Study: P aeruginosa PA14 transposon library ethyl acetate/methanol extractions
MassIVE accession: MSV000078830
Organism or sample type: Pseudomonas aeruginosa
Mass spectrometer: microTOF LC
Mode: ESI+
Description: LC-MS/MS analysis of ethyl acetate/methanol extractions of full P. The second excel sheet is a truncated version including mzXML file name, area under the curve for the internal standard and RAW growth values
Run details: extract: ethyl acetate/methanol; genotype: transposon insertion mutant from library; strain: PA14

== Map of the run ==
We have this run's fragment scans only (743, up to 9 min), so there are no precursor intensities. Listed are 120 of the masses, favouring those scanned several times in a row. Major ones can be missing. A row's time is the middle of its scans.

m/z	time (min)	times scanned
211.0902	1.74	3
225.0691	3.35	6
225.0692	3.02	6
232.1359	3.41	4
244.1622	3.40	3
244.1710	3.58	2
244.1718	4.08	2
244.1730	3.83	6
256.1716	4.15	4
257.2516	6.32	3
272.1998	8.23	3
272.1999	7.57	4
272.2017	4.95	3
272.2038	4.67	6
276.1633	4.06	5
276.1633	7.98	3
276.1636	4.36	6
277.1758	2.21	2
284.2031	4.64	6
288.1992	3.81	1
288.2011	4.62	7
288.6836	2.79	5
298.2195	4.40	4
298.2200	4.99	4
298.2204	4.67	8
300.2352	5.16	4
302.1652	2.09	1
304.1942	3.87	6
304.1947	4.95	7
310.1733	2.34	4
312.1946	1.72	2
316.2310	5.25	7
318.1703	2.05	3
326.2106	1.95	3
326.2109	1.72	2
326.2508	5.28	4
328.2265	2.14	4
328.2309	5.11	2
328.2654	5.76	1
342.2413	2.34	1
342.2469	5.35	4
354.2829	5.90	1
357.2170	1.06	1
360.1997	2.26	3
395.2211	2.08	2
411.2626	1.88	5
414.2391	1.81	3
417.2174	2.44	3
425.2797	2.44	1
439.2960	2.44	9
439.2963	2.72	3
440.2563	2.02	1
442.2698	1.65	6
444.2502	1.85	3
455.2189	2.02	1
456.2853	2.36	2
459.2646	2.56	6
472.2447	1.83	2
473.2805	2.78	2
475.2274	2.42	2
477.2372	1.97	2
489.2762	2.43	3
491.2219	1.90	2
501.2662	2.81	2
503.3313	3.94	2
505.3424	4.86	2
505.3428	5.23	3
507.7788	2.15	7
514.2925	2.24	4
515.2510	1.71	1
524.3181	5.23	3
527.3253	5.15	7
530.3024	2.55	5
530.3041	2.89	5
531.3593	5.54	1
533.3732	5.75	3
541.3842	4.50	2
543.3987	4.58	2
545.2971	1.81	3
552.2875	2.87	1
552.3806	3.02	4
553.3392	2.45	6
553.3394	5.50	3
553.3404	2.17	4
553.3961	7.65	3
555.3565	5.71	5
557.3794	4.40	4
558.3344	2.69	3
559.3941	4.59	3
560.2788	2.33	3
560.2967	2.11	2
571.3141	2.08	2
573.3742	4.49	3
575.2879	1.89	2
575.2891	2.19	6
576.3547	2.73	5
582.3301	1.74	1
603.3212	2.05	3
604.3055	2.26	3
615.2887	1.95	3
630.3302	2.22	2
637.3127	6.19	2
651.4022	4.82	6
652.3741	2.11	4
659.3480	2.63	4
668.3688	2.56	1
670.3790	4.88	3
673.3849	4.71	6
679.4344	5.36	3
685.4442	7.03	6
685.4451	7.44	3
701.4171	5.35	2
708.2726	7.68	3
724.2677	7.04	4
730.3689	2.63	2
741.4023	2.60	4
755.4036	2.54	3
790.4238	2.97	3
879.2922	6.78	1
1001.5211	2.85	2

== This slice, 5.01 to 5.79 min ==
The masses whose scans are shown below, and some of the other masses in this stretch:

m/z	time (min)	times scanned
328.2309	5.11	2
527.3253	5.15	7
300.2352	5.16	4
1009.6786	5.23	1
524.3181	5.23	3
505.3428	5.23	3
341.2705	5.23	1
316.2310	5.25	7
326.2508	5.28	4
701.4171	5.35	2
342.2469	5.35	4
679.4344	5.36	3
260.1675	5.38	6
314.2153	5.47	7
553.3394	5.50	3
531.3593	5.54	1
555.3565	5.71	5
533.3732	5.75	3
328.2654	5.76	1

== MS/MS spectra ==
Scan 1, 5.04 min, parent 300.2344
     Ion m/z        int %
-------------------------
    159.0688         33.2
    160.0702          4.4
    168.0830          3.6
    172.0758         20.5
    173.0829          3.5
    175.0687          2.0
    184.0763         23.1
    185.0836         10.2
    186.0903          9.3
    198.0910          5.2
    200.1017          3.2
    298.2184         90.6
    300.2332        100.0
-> Ion formula C20H30NO+; adduct and structure open.

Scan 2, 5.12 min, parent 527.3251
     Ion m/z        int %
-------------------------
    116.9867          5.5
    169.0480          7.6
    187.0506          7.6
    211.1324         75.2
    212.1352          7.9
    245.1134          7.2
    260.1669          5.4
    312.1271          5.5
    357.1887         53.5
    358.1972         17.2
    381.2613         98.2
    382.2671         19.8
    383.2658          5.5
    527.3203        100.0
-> Losses from the precursor: C6H10O4 to 381.2613. [M+Na]+ of C26H48O9; a weak lead is Rha-C10-C10, CCCCCCCC(CC(=O)O)OC(=O)CC(CCCCCCC)OC1OC(C)C(O)C(O)C1O or something close to it. A better scan would help confirm this.

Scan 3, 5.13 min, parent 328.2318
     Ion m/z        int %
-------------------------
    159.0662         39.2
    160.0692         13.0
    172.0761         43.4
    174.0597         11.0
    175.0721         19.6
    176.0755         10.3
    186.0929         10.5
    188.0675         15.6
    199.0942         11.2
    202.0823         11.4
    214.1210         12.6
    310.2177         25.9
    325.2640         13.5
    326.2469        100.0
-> Losses from the precursor: H2O to 310.2177. Ion formula probably C21H30NO2+. A better scan would help confirm this.

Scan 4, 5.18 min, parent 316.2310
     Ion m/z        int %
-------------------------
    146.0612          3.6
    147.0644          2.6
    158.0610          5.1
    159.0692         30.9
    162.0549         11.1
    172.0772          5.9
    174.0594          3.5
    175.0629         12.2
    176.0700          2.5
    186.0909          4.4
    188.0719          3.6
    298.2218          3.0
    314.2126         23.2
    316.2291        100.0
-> Ion formula probably C20H30NO2+.

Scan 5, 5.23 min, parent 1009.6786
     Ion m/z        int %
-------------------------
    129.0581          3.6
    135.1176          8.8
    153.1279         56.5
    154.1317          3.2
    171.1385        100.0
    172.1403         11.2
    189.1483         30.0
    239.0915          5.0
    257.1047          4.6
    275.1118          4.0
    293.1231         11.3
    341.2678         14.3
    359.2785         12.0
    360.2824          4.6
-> [2M+H]+ of C26H48O9; a weak lead is Rha-C10-C10, CCCCCCCC(CC(=O)O)OC(=O)CC(CCCCCCC)OC1OC(C)C(O)C(O)C1O or something close to it. Another ion of the same compound would help confirm this.

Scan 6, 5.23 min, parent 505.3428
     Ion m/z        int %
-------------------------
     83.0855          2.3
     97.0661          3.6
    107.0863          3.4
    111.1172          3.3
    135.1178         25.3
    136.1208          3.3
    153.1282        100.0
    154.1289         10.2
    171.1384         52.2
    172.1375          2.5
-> Comes out with scan 2, and the two masses fit one molecule, C26H48O9, as [M+Na]+ there and [M+H]+ here. [M+H]+ of C26H48O9; probably Rha-C10-C10, CCCCCCCC(CC(=O)O)OC(=O)CC(CCCCCCC)OC1OC(C)C(O)C(O)C1O or a near isomer.

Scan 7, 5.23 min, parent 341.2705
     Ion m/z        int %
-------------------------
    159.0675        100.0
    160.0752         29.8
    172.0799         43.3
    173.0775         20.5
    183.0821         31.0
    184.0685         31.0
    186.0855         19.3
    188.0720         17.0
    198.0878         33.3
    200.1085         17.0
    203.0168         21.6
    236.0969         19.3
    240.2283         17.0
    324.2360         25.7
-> Ion formula probably C20H37O4+. Another ion of the same compound would help confirm this. Much of the strong signal is not assigned to this ion.

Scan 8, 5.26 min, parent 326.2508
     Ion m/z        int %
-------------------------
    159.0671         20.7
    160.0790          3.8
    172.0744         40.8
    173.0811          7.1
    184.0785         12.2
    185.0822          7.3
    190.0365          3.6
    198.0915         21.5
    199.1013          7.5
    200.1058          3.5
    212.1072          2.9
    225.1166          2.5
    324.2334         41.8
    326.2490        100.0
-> C22H32NO+; most likely C22H31NO as [M+H]+. No structure assigned.

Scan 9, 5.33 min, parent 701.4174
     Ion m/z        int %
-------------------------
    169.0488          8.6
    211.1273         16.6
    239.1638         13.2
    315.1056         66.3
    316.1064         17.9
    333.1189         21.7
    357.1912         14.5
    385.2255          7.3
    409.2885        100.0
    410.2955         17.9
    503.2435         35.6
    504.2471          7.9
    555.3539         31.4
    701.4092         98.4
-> Losses from the precursor: C6H10O4 to 555.3539. [M+Na]+ of C34H62O13; a weak lead is CCCCCCCCCC(CC(=O)O)OC(=O)CC(CCCCCCC)OC1OC(C)C(O)C(O)C1OC1OC(C)C(O)C(O)C1O or something close to it.
Possible structures for C34H62O13 [M+Na]+ (probability):
  CCCCCCCCCC(CC(=O)O)OC(=O)CC(CCCCCCC)OC1OC(C)C(O)C(O)C1OC1OC(C)C(O)C(O)C1O (0.38)
  not listed (0.62)

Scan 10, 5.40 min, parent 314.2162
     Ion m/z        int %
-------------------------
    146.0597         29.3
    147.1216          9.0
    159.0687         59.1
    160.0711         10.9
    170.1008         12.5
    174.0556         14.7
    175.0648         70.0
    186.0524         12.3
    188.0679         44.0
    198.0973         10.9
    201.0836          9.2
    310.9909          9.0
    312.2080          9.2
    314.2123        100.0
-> Likely metal adduct ion. A better scan would help confirm this.

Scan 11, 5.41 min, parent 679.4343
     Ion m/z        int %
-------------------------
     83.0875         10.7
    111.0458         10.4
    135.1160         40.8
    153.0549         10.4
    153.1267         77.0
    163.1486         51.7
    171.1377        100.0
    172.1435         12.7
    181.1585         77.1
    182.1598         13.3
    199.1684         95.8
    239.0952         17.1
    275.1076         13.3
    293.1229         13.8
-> Appears at about the same time as scan 9, and the two masses fit one molecule, C34H62O13, as [M+Na]+ there and [M+H]+ here. Going by this scan only: [M+H]+ of C34H62O13; a weak lead is CCCCCCCCCC(CC(=O)OC(CCCCCCC)CC(=O)O)OC1OC(C)C(O)C(O)C1OC1OC(C)C(O)C(O)C1O or something close to it.
Possible structures for C34H62O13 [M+H]+ (probability):
  CCCCCCCCCC(CC(=O)OC(CCCCCCC)CC(=O)O)OC1OC(C)C(O)C(O)C1OC1OC(C)C(O)C(O)C1O (0.18)
  CCCCCCCCCC(CC(=O)O)OC(=O)CC(CCCCCCC)OC1OC(C)C(O)C(O)C1OC1OC(C)C(O)C(O)C1O (0.14)
  not listed (0.68)

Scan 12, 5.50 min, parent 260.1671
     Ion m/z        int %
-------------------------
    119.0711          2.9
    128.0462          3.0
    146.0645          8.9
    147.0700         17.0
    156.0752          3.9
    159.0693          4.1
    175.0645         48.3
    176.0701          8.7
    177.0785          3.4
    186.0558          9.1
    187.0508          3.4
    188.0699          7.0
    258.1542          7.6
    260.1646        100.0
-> C16H22NO2+; most likely C16H21NO2 as [M+H]+. No structure assigned. A better scan would help confirm this.
Possible structures for C16H21NO2 [M+H]+ (probability):
  2-heptyl-3-hydroxy-4(1H)-Quinolone, CCCCCCCc1nc2ccccc2c(O)c1O (0.29)
  not listed (0.71)

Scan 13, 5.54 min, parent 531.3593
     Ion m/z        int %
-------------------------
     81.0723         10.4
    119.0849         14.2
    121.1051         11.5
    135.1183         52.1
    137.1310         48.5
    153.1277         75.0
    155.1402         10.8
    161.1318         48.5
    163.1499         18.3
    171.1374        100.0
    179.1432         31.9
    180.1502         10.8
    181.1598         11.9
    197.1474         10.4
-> C28H51O9+; most likely C28H50O9 as [M+H]+. No structure assigned.

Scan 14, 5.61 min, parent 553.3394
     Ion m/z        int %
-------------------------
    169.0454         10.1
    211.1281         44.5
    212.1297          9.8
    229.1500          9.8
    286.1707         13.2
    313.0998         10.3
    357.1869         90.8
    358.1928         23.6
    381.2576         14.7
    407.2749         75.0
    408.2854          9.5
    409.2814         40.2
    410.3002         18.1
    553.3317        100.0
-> Elutes with scan 13, and together they fit one molecule, C28H50O9, as [M+H]+ there and [M+Na]+ here. The ion is then C28H50NaO9+.
Possible structures for C28H50O9 [M+Na]+ (probability):
  CCCCCCC=CCC(CC(=O)OC(CCCCCCC)CC(=O)O)OC1OC(C)C(O)C(O)C1O (0.18)
  CCCCCCCC=CC(CC(=O)O)OC(=O)CC(CCCCCCC)OC1OC(C)C(O)C(O)C1O (in silico) (0.06)
  not listed (0.76)

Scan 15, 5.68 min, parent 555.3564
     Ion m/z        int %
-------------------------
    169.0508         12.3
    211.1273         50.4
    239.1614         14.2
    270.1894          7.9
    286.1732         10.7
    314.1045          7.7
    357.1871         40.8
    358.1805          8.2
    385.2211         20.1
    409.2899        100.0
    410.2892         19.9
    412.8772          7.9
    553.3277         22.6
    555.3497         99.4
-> Ion formula probably C28H52NaO9+. A better scan would help confirm this.
Possible structures for C28H52O9 [M+Na]+ (probability):
  CCCCCCCCCC(CC(=O)O)OC(=O)CC(CCCCCCC)OC1OC(C)C(O)C(O)C1O (0.26)
  CCCCCCCCCC(CC(=O)OC(CCCCCCC)CC(=O)O)OC1OC(C)C(O)C(O)C1O (0.09)
  not listed (0.65)

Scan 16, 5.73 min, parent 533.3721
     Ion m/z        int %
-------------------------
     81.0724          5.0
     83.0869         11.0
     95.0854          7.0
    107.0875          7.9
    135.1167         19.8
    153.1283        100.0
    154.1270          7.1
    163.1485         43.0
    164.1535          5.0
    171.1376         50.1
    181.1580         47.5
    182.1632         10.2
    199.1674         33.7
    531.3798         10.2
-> [M+H]+ of C28H52O9; a weak lead is CCCCCCCCCC(CC(=O)OC(CCCCCCC)CC(=O)O)OC1OC(C)C(O)C(O)C1O or something close to it.
Possible structures for C28H52O9 [M+H]+ (probability):
  CCCCCCCCCC(CC(=O)OC(CCCCCCC)CC(=O)O)OC1OC(C)C(O)C(O)C1O (0.26)
  CCCCCCCCCC(CC(=O)O)OC(=O)CC(CCCCCCC)OC1OC(C)C(O)C(O)C1O (0.18)
  not listed (0.56)

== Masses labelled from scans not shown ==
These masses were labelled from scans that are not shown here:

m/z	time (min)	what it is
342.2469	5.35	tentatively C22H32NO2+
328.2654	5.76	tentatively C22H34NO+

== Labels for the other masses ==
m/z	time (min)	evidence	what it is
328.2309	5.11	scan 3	tentatively C21H30NO2+
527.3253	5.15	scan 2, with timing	probably [M+Na]+ of the molecule that gives 505.3428 (likely Rha-C10-C10 or an isomer)
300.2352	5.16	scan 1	probably C20H30NO+
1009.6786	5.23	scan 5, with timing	probably [2M+H]+ of the molecule that gives 505.3428 (likely Rha-C10-C10 or an isomer)
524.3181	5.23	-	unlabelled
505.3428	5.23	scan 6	likely Rha-C10-C10 or an isomer, C26H48O9 [M+H]+
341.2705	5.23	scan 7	tentatively C20H37O4+ (the spectrum may be mixed)
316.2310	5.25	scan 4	tentatively C20H30NO2+
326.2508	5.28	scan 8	probably C22H31NO [M+H]+
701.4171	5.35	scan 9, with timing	tentatively CCCCCCCCCC(CC(=O)O)OC(=O)CC(CCCCCCC)OC1OC(C)C(O)C(O)C1OC1OC(C)C(O)C(O)C1O or an isomer, C34H62O13 [M+Na]+, though it may just be [M+Na]+ of the molecule that gives 679.4344 (C34H62O13)
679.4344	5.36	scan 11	tentatively CCCCCCCCCC(CC(=O)OC(CCCCCCC)CC(=O)O)OC1OC(C)C(O)C(O)C1OC1OC(C)C(O)C(O)C1O or an isomer, C34H62O13 [M+H]+
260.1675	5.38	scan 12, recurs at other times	probably C16H21NO2 [M+H]+ (perhaps background, or a peak's tail)
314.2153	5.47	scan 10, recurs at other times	probably a metal adduct ion (perhaps background, or a peak's tail)
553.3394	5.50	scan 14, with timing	probably [M+Na]+ of the molecule that gives 531.3593 (C28H50O9)
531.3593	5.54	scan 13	probably C28H50O9 [M+H]+
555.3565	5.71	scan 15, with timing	probably [M+Na]+ of the molecule that gives 533.3732 (C28H52O9)
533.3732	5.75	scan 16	tentatively CCCCCCCCCC(CC(=O)OC(CCCCCCC)CC(=O)O)OC1OC(C)C(O)C(O)C1O or an isomer, C28H52O9 [M+H]+

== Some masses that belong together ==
- At 5.23 min, 3 masses probably come from one molecule, likely Rha-C10-C10 or an isomer (C26H48O9): 505.3428 [M+H]+, 527.3253 [M+Na]+ and 1009.6786 [2M+H]+.
- At 5.54 min, 2 masses probably come from one molecule, C28H50O9: 531.3593 [M+H]+ and 553.3394 [M+Na]+.
- At 5.75 min, 2 masses probably come from one molecule, tentatively CCCCCCCCCC(CC(=O)OC(CCCCCCC)CC(=O)O)OC1OC(C)C(O)C(O)C1O or an isomer (C28H52O9): 533.3732 [M+H]+ and 555.3565 [M+Na]+.